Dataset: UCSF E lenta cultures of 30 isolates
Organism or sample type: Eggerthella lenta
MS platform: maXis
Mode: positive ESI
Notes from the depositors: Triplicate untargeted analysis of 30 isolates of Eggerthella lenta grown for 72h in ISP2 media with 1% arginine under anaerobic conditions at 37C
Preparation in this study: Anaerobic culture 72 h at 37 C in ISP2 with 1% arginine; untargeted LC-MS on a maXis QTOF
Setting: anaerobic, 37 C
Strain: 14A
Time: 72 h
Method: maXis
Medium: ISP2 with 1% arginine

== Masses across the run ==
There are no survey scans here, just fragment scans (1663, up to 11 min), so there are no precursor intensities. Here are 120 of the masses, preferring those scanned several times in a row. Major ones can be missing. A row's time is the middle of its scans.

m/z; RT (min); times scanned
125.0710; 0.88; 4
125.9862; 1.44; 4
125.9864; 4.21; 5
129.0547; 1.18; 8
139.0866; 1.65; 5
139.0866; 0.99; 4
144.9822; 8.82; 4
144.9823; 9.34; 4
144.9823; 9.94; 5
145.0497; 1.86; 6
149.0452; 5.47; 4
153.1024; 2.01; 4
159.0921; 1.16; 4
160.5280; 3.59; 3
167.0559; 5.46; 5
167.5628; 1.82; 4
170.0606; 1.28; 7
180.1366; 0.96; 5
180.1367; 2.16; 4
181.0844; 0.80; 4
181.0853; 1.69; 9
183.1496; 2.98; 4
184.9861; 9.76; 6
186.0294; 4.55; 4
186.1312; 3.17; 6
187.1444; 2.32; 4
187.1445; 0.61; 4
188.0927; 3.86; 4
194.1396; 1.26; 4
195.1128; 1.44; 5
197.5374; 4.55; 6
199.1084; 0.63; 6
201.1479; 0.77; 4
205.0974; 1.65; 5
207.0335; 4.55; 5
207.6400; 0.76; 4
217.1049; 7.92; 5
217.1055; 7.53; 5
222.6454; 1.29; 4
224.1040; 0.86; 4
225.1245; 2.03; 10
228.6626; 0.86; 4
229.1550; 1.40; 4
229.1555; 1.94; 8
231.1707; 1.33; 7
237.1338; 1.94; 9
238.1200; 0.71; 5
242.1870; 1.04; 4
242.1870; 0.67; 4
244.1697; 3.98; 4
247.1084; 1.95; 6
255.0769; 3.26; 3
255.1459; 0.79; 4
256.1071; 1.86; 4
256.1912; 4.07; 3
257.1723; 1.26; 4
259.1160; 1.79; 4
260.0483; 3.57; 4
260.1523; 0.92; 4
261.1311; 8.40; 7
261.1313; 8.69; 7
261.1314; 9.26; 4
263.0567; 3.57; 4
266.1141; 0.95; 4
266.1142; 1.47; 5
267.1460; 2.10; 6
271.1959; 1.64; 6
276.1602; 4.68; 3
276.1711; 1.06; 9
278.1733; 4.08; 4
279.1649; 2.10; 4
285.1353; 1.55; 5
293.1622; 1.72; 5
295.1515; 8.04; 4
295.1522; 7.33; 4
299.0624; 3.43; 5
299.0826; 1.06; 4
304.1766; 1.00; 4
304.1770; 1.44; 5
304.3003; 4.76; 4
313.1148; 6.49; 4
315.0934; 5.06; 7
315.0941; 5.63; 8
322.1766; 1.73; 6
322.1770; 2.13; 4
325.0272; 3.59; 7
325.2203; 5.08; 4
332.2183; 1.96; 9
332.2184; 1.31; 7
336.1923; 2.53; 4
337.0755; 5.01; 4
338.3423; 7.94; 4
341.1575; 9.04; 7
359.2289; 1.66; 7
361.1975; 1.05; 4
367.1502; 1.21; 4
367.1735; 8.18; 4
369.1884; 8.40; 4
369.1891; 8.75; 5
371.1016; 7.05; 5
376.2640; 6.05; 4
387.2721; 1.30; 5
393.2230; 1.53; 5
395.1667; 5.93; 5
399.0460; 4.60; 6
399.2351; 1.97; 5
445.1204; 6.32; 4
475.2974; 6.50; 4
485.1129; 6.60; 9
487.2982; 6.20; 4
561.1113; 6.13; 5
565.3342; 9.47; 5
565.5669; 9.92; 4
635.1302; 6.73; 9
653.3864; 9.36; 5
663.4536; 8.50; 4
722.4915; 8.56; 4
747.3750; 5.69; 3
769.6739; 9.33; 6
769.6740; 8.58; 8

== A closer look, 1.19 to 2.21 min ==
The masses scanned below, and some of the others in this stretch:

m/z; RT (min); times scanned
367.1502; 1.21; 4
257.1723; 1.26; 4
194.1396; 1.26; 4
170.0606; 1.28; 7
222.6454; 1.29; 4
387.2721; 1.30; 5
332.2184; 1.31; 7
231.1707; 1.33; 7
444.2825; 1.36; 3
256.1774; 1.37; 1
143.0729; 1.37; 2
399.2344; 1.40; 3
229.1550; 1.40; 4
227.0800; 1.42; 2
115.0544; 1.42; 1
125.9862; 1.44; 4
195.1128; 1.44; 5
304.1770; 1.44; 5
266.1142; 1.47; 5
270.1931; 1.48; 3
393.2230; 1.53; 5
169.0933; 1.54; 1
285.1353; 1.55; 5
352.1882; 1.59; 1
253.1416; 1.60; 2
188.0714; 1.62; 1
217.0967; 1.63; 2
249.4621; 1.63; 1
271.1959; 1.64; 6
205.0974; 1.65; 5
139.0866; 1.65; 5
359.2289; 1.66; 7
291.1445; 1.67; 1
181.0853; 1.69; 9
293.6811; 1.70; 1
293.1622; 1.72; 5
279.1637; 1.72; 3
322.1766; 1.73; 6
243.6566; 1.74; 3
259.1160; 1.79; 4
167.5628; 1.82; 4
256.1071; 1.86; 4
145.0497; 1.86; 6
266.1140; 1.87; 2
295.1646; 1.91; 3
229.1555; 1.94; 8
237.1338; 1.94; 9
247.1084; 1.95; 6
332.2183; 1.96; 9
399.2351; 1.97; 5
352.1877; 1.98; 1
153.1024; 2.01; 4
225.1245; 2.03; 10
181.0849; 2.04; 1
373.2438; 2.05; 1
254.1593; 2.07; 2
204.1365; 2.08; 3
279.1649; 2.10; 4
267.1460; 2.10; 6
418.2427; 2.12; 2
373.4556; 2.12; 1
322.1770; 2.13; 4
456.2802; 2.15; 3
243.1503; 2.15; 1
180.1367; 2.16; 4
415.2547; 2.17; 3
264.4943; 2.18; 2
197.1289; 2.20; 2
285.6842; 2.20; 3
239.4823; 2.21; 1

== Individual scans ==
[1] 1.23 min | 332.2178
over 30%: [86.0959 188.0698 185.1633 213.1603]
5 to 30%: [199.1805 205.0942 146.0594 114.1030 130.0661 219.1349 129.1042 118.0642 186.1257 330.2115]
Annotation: Likely formula C15H29N3O5 ([M+H]+, ion C15H30N3O5+). Confidence 0.95.
Assigned peaks:
  86.0959 C5H12N+
  114.1030 C5H12N3+
  130.0661 C9H8N+
  146.0594 C9H8NO+
  199.1805 C11H23N2O+
  213.1603 C11H21N2O2+
  219.1349 C9H19N2O4+

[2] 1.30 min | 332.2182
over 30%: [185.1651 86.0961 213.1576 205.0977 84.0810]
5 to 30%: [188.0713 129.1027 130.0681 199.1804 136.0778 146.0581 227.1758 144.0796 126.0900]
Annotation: Likely formula C15H29N3O5 ([M+H]+, ion C15H30N3O5+). A better scan would help confirm this. Confidence 0.93.
Assigned peaks:
  84.0810 C5H10N+
  86.0961 C5H12N+
  129.1027 C6H13N2O+
  185.1651 C10H21N2O+
  199.1804 C11H23N2O+
  227.1758 C12H23N2O2+
Structure candidates for C15H29N3O5 [M+H]+, most likely first:
  Ile-Val-Thr, CCC(C)C(N)C(=O)NC(C(=O)NC(C(=O)O)C(C)O)C(C)C 0.24
  Leu-Val-Thr, CC(C)CC(N)C(=O)NC(C(=O)NC(C(=O)O)C(C)O)C(C)C 0.19
  not listed 0.57

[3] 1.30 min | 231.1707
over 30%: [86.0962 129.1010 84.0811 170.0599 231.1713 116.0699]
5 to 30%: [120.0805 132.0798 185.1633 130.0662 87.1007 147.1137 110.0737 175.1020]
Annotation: Likely formula C11H22N2O3 ([M+H]+, ion C11H23N2O3+).

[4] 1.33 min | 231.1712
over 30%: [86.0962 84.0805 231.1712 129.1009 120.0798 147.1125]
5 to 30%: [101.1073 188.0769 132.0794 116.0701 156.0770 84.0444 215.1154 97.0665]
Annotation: Likely formula C11H22N2O3 ([M+H]+, ion C11H23N2O3+). Confidence 0.78.
Assigned peaks:
  84.0444 C4H6NO+
  84.0805 C5H10N+
  86.0962 C5H12N+
  101.1073 C5H13N2+
  116.0701 C5H10NO2+
  147.1125 C6H15N2O2+
  231.1712 C11H23N2O3+ (precursor)

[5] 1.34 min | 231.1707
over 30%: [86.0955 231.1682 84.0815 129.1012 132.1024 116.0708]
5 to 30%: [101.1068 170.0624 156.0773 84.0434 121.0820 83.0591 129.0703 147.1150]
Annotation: By mass alone: 116.0708 C5H10NO2+, 101.1068 C5H13N2+, 84.0815 C5H10N+. Often a marker: 84.0815 (lysine or pipecolate immonium); isomers are possible.

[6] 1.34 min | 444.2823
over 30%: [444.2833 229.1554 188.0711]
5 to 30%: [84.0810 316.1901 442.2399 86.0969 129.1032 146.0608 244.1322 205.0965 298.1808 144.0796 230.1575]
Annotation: Likely formula C20H37N5O6 ([M+H]+, ion C20H38N5O6+). Confidence 0.94.
Assigned peaks:
  84.0810 C5H10N+
  86.0969 C5H12N+
  129.1032 C6H13N2O+
  146.0608 C9H8NO+
  188.0711 C11H10NO2+
  229.1554 C11H21N2O3+
  444.2833 C20H38N5O6+ (precursor)

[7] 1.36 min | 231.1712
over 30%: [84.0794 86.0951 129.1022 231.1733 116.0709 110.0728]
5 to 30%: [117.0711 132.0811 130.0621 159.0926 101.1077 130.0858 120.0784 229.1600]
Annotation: By mass alone: 116.0709 C5H10NO2+, 101.1077 C5H13N2+.

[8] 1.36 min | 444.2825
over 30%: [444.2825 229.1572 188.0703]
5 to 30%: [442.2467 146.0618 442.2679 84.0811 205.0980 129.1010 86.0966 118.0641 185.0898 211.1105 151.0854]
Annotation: Likely formula C20H37N5O6 ([M+H]+, ion C20H38N5O6+). A better scan would help confirm this. Confidence 0.90.
Assigned peaks:
  84.0811 C5H10N+
  86.0966 C5H12N+
  151.0854 C6H9N5+•
  188.0703 C11H10NO2+
  205.0980 C11H13N2O2+
  211.1105 C13H13N3+•
  229.1572 C14H19N3+•
  444.2825 C20H38N5O6+ (precursor)

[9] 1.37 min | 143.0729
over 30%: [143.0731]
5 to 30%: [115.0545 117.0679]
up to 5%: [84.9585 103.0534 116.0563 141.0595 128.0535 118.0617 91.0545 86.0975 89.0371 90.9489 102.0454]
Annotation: By mass alone: 115.0545 C9H7+.

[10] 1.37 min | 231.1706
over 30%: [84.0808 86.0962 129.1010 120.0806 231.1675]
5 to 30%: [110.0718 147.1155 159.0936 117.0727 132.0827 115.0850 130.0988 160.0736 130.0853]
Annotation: Likely formula C11H22N2O3 ([M+H]+, ion C11H23N2O3+). Confidence 0.82.
Assigned peaks:
  84.0808 C5H10N+
  86.0962 C5H12N+
  120.0806 C8H10N+

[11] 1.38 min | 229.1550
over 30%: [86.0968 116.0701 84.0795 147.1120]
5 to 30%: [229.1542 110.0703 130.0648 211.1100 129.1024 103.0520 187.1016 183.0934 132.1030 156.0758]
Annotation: Likely formula C11H20N2O3 ([M+H]+, ion C11H21N2O3+). Confidence 0.82. Class: Carboxylic acids and derivatives.
Assigned peaks:
  86.0968 C5H12N+
  116.0701 C5H10NO2+
  129.1024 C6H13N2O+
  130.0648 C9H8N+
  132.1030 C6H14NO2+
  229.1542 C11H21N2O3+ (precursor)

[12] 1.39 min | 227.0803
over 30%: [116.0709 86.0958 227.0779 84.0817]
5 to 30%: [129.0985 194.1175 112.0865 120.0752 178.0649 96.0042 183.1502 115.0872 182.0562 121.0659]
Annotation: Ion formula probably C11H12N2NaO2+. The call may need more than this one scan.

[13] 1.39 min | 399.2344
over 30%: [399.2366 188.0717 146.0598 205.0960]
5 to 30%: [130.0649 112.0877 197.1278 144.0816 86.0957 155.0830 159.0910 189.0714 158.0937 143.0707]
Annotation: [M+H]+ of C17H30N6O5; a weak lead is Pyroglutamylisoleucylarginine, CCC(C)C(NC(=O)C1CCC(=O)N1)C(=O)NC(CCCN=C(N)N)C(=O)O or something close to it. Confidence 0.64.
Assigned peaks:
  86.0957 C5H12N+
  112.0877 C5H10N3+
  130.0649 C9H8N+
  143.0707 C7H11O3+
  144.0816 C10H10N+
  146.0598 C9H8NO+
  159.0910 C10H11N2+
  188.0717 C11H10NO2+
  399.2366 C17H31N6O5+ (precursor)

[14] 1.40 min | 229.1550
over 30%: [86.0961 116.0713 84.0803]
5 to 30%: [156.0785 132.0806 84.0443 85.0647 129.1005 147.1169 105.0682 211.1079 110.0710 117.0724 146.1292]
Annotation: Likely formula C11H20N2O3 ([M+H]+, ion C11H21N2O3+). Confidence 0.81.
Assigned peaks:
  84.0443 C4H6NO+
  84.0803 C5H10N+
  85.0647 C5H9O+
  86.0961 C5H12N+
  116.0713 C5H10NO2+
  132.0806 C9H10N+

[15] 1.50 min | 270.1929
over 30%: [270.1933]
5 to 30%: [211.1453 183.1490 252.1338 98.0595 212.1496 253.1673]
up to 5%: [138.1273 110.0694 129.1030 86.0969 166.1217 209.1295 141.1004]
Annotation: Likely formula C12H23N5O2 ([M+H]+, ion C12H24N5O2+). Confidence 0.94.
Assigned peaks:
  86.0969 C5H12N+
  98.0595 C5H8NO+
  129.1030 C6H13N2O+
  138.1273 C9H16N+
  183.1490 C10H19N2O+
  209.1295 C11H17N2O2+
  211.1453 C11H19N2O2+
  253.1673 C12H21N4O2+
  270.1933 C12H24N5O2+ (precursor)
Structure candidates for C12H23N5O2 [M+H]+, most likely first:
  cyclo(L-Leu-Arg), CC(C)CC1NC(=O)C(CCCNC(=N)N)NC1=O 0.42
  CCC(C)C1NC(=O)C(CCCNC(=N)N)NC1=O (in silico) 0.08
  not listed 0.50

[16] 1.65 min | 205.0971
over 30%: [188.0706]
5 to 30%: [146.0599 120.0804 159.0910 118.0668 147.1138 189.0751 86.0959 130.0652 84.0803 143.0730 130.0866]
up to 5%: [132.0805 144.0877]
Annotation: Likely formula C11H12N2O2 ([M+H]+, ion C11H13N2O2+). Confidence 0.98.
Assigned peaks:
  84.0803 C5H10N+
  120.0804 C8H10N+
  130.0652 C9H8N+
  132.0805 C9H10N+
  146.0599 C9H8NO+
  159.0910 C10H11N2+
  188.0706 C11H10NO2+
Structure candidates for C11H12N2O2 [M+H]+, most likely first:
  Tryptophan, NC(Cc1c[nH]c2ccccc12)C(=O)O 0.12
  2-(1H-indol-3-ylmethylamino)acetic acid, O=C(O)CNCc1c[nH]c2ccccc12 0.07
  not listed 0.81

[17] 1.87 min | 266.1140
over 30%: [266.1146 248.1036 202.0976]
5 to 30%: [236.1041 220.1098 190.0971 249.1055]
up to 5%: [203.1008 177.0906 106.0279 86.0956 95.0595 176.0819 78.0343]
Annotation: Likely formula C12H15N3O4 ([M+H]+, ion C12H16N3O4+). Confidence 0.78.
Assigned peaks:
  78.0343 C5H4N+
  86.0956 C5H12N+
  95.0595 C5H7N2+
  106.0279 C6H4NO+
  176.0819 C9H10N3O+
  177.0906 C11H13O2+
  190.0971 C10H12N3O+
  202.0976 C11H12N3O+
  220.1098 C11H14N3O2+
  236.1041 C11H14N3O3+
  248.1036 C12H14N3O3+
  266.1146 C12H16N3O4+ (precursor)

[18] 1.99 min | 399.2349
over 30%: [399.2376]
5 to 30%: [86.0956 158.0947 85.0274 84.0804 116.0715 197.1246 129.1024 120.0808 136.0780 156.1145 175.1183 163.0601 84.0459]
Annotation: [M+H]+ of C17H30N6O5; a weak lead is CC(C)CC(NC(=O)C1CCC(=O)N1)C(=O)NC(CCCN=C(N)N)C(=O)O or something close to it. A better scan would help confirm this. Confidence 0.50.
Assigned peaks:
  84.0804 C5H10N+
  86.0956 C5H12N+
  116.0715 C5H10NO2+
  120.0808 C8H10N+
  129.1024 C6H13N2O+
  163.0601 C6H11O5+
  175.1183 C6H15N4O2+
  197.1246 C5H17N4O4+
  399.2376 C17H31N6O5+ (precursor)
Structure candidates for C17H30N6O5 [M+H]+, most likely first:
  CC(C)CC(NC(=O)C1CCC(=O)N1)C(=O)NC(CCCN=C(N)N)C(=O)O 0.21
  Pyroglutamylisoleucylarginine, CCC(C)C(NC(=O)C1CCC(=O)N1)C(=O)NC(CCCN=C(N)N)C(=O)O 0.12
  not listed 0.67

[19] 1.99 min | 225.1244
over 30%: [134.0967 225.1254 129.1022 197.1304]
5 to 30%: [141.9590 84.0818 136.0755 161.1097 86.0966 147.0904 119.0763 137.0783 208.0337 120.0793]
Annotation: Ion formula probably C11H17N2O3+.

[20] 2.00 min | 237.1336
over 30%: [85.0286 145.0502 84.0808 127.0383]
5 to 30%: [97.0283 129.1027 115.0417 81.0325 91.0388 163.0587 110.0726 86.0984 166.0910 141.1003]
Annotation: By mass alone: 91.0388 C3H7O3+, 84.0808 C5H10N+. Often a marker: 84.0808 (lysine or pipecolate immonium); isomers are possible.

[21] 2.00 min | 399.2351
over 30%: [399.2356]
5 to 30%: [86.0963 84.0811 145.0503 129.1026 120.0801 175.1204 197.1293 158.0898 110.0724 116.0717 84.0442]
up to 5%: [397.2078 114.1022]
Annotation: [M+H]+ of C17H30N6O5; a weak lead is CC(C)CC(NC(=O)C1CCC(=O)N1)C(=O)NC(CCCN=C(N)N)C(=O)O or something close to it. A better scan would help confirm this. Confidence 0.50.
Assigned peaks:
  84.0442 C4H6NO+
  84.0811 C5H10N+
  86.0963 C5H12N+
  110.0724 C5H8N3+
  114.1022 C5H12N3+
  116.0717 C5H10NO2+
  120.0801 C8H10N+
  129.1026 C6H13N2O+
  197.1293 C10H17N2O2+
  399.2356 C17H31N6O5+ (precursor)
Structure candidates for C17H30N6O5 [M+H]+, most likely first:
  CC(C)CC(NC(=O)C1CCC(=O)N1)C(=O)NC(CCCN=C(N)N)C(=O)O 0.21
  Pyroglutamylisoleucylarginine, CCC(C)C(NC(=O)C1CCC(=O)N1)C(=O)NC(CCCN=C(N)N)C(=O)O 0.12
  not listed 0.67

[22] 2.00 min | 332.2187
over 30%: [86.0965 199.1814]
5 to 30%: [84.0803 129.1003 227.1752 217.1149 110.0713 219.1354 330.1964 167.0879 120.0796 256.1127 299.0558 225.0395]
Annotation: Ion formula probably C15H30N3O5+. Confidence 0.62.
Assigned peaks:
  84.0803 C5H10N+
  86.0965 C5H12N+
  110.0713 C5H8N3+
  199.1814 C11H23N2O+
  219.1354 C9H19N2O4+
  227.1752 C12H23N2O2+
Structure candidates for C15H29N3O5 [M+H]+, most likely first:
  Ile-Ile-Ser, CCC(C)C(N)C(=O)NC(C(=O)NC(CO)C(=O)O)C(C)CC 0.14
  Ile-Leu-Ser, CCC(C)C(N)C(=O)NC(CC(C)C)C(=O)NC(CO)C(=O)O 0.10
  Leu-Ile-Ser, CCC(C)C(NC(=O)C(N)CC(C)C)C(=O)NC(CO)C(=O)O 0.08
  Ile-Ser-Ile, CCC(C)C(N)C(=O)NC(CO)C(=O)NC(C(=O)O)C(C)CC 0.06
  Leu-Leu-Ser, CC(C)CC(N)C(=O)NC(CC(C)C)C(=O)NC(CO)C(=O)O 0.05
  not listed 0.57

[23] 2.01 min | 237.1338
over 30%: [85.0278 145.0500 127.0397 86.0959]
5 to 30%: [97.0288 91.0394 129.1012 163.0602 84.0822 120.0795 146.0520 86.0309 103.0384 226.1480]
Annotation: By mass alone: 103.0384 C4H7O3+, 91.0394 C3H7O3+, 86.0959 C5H12N+. Often a marker: 86.0959 (leucine or isoleucine immonium); isomers are possible.

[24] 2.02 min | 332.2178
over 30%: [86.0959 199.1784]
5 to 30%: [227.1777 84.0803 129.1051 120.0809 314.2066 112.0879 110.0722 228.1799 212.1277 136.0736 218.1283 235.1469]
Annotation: Likely formula C15H29N3O5 ([M+H]+, ion C15H30N3O5+). Confidence 0.94.
Assigned peaks:
  84.0803 C5H10N+
  86.0959 C5H12N+
  110.0722 C5H8N3+
  112.0879 C5H10N3+
  120.0809 C8H10N+
  212.1277 C11H18NO3+
  218.1283 C12H16N3O+
  314.2066 C15H28N3O4+

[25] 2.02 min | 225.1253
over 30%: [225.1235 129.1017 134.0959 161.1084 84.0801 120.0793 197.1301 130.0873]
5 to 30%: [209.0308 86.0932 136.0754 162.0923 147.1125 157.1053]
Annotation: Ion formula probably C11H17N2O3+. A better scan would help confirm this. Confidence 0.87.
Assigned peaks:
  84.0801 C5H10N+
  129.1017 C6H13N2O+
  130.0873 C6H12NO2+
  134.0959 C9H12N+
  136.0754 C8H10NO+
  161.1084 C10H13N2+
  162.0923 C10H12NO+
  197.1301 C10H17N2O2+
  225.1235 C11H17N2O3+ (precursor)

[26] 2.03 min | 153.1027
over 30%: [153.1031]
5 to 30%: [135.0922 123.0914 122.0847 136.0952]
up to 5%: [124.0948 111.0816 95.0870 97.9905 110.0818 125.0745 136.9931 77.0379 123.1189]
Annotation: Likely formula C8H12N2O ([M+H]+, ion C8H13N2O+). A better scan would help confirm this. Confidence 0.75.
Assigned peaks:
  77.0379 C6H5+
  111.0816 C7H11O+
  122.0847 C7H10N2+•
  123.0914 C7H11N2+
  135.0922 C8H11N2+
  153.1031 C8H13N2O+ (precursor)

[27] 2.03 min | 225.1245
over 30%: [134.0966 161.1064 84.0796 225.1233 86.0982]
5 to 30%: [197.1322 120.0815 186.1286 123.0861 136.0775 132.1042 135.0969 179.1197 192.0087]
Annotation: Ion formula probably C11H17N2O3+. A better scan would help confirm this.

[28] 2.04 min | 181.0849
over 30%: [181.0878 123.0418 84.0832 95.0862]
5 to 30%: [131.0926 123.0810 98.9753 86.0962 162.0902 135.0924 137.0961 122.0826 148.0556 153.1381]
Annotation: Likely inorganic or metal-containing ion. A better scan would help confirm this. Confidence 0.76.

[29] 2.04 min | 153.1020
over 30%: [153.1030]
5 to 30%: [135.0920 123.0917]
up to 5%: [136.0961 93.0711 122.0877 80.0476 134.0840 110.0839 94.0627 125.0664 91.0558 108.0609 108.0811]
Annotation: Likely formula C8H12N2O ([M+H]+, ion C8H13N2O+). A better scan would help confirm this. Confidence 0.90.
Assigned peaks:
  108.0811 C7H10N+
  123.0917 C7H11N2+
  135.0920 C8H11N2+
  153.1030 C8H13N2O+ (precursor)

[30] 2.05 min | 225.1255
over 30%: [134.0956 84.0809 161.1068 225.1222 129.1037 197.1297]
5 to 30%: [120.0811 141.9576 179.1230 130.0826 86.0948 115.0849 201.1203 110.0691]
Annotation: Likely formula C11H16N2O3 ([M+H]+, ion C11H17N2O3+). A better scan would help confirm this. Confidence 0.71.
Assigned peaks:
  84.0809 C5H10N+
  120.0811 C8H10N+
  134.0956 C9H12N+
  161.1068 C10H13N2+
  197.1297 C10H17N2O2+
  225.1222 C11H17N2O3+ (precursor)

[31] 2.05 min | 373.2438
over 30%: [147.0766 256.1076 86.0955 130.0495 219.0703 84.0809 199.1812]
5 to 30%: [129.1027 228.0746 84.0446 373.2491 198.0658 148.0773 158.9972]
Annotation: Likely formula C17H32N4O5 ([M+H]+, ion C17H33N4O5+). Confidence 0.96.
Assigned peaks:
  84.0446 C4H6NO+
  84.0809 C5H10N+
  129.1027 C6H13N2O+
  130.0495 C5H8NO3+
  147.0766 C5H11N2O3+
  198.0658 C11H8N3O+
  199.1812 C11H23N2O+
  228.0746 C9H12N2O5+•
  373.2491 C17H33N4O5+ (precursor)

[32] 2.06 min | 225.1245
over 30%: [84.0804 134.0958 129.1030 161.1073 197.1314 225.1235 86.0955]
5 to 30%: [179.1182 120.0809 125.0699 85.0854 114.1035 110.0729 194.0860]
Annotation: Ion formula probably C11H17N2O3+. Confidence 0.89.
Assigned peaks:
  84.0804 C5H10N+
  120.0809 C8H10N+
  129.1030 C6H13N2O+
  134.0958 C9H12N+
  161.1073 C10H13N2+
  179.1182 C10H15N2O+
  225.1235 C11H17N2O3+ (precursor)

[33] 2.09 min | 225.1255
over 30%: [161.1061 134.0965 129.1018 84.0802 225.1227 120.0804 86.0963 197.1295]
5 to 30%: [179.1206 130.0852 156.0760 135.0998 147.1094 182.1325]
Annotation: Likely formula C11H16N2O3 ([M+H]+, ion C11H17N2O3+). Confidence 0.71.
Assigned peaks:
  84.0802 C5H10N+
  86.0963 C5H12N+
  120.0804 C8H10N+
  129.1018 C6H13N2O+
  134.0965 C9H12N+
  197.1295 C10H17N2O2+
  225.1227 C11H17N2O3+ (precursor)

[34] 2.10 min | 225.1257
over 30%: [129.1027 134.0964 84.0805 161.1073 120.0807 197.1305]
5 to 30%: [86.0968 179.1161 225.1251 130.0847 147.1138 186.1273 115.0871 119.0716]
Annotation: Likely formula C11H16N2O3 ([M+H]+, ion C11H17N2O3+). Confidence 0.72.
Assigned peaks:
  84.0805 C5H10N+
  86.0968 C5H12N+
  115.0871 C5H11N2O+
  120.0807 C8H10N+
  129.1027 C6H13N2O+
  134.0964 C9H12N+
  161.1073 C10H13N2+
  225.1251 C11H17N2O3+ (precursor)

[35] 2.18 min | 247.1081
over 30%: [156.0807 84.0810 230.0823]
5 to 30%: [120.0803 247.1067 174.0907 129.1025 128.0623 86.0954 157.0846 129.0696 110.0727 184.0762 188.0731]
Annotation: Elutes with scan 30, and the two masses fit one molecule, C11H16N2O3, as [M+H]+ there and [M+Na]+ here. Going by this scan only: Likely formula C13H14N2O3 ([M+H]+, ion C13H15N2O3+). Confidence 0.82.
Assigned peaks:
  84.0810 C5H10N+
  120.0803 C8H10N+
  128.0623 C10H8+•
  129.0696 C10H9+
  156.0807 C11H10N+
  174.0907 C11H12NO+
  184.0762 C12H10NO+
  230.0823 C13H12NO3+
  247.1067 C13H15N2O3+ (precursor)
Structure candidates for C13H14N2O3 [M+H]+, most likely first:
  O=C(O)C1Cc2c([nH]c3ccccc23)C(CO)N1 0.09
  CC(=O)C(=O)NCCc1c[nH]c2ccc(O)cc12 (in silico) 0.04
  not listed 0.87

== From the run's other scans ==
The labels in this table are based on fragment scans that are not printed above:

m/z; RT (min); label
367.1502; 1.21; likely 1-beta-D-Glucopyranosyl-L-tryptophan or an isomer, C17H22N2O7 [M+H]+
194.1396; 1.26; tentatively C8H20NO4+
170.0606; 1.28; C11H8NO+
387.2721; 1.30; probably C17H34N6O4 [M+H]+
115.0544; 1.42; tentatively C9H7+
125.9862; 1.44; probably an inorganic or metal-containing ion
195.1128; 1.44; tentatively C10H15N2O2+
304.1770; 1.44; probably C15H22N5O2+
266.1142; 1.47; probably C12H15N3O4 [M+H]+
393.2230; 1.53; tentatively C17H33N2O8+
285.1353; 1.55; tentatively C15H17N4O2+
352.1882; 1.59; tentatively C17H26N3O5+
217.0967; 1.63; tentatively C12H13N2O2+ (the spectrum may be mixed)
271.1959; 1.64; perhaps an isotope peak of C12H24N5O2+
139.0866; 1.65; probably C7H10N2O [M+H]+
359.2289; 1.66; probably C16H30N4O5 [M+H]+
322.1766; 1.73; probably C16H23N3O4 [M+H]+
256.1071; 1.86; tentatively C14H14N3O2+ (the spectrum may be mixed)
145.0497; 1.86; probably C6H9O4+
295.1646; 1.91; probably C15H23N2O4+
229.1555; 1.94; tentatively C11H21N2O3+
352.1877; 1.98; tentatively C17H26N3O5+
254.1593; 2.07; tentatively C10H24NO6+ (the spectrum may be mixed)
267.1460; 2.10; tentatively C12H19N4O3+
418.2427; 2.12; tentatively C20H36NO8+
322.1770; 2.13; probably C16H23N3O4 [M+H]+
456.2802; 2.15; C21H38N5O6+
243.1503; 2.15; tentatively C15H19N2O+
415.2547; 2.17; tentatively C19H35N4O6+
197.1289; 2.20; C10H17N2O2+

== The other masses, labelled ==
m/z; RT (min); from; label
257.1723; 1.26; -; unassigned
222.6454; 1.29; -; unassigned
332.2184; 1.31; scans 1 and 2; probably C15H29N3O5 [M+H]+
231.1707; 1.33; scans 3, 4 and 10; probably C11H22N2O3 [M+H]+
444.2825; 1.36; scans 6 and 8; probably C20H37N5O6 [M+H]+
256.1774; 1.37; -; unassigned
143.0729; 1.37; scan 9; unassigned
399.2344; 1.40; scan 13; tentatively Pyroglutamylisoleucylarginine or an isomer, C17H30N6O5 [M+H]+
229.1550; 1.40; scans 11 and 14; probably C11H20N2O3 [M+H]+
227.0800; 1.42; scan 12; tentatively C11H12N2NaO2+
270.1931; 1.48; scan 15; probably C12H23N5O2 [M+H]+
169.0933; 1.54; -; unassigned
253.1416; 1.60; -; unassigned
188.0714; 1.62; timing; probably [M+H-NH3]+ of the molecule that gives 205.0974 (C11H12N2O2)
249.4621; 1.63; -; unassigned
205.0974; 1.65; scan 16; probably C11H12N2O2 [M+H]+
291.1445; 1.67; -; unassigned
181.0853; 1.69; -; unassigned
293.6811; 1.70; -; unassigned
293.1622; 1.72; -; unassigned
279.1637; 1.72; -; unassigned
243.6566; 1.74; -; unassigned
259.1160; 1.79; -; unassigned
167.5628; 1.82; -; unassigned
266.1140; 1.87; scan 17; probably C12H15N3O4 [M+H]+
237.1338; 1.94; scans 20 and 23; unassigned
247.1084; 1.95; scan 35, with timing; probably C13H14N2O3 [M+H]+, though it may just be [M+Na]+ of the molecule that gives 225.1245 (C11H16N2O3)
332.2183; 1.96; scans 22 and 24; probably C15H29N3O5 [M+H]+
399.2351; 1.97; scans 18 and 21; tentatively CC(C)CC(NC(=O)C1CCC(=O)N1)C(=O)NC(CCCN=C(N)N)C(=O)O or an isomer, C17H30N6O5 [M+H]+
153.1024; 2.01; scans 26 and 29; probably C8H12N2O [M+H]+
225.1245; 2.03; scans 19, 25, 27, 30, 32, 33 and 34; probably C11H16N2O3 [M+H]+
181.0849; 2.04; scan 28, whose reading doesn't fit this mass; unassigned
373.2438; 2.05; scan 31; probably C17H32N4O5 [M+H]+
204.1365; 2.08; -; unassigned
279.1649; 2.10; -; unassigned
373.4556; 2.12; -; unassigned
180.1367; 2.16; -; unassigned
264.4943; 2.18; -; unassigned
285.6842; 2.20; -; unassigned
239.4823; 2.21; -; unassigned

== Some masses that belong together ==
- At 1.65 min, 2 masses probably come from one molecule, C11H12N2O2: 205.0974 [M+H]+ and 188.0714 [M+H-NH3]+.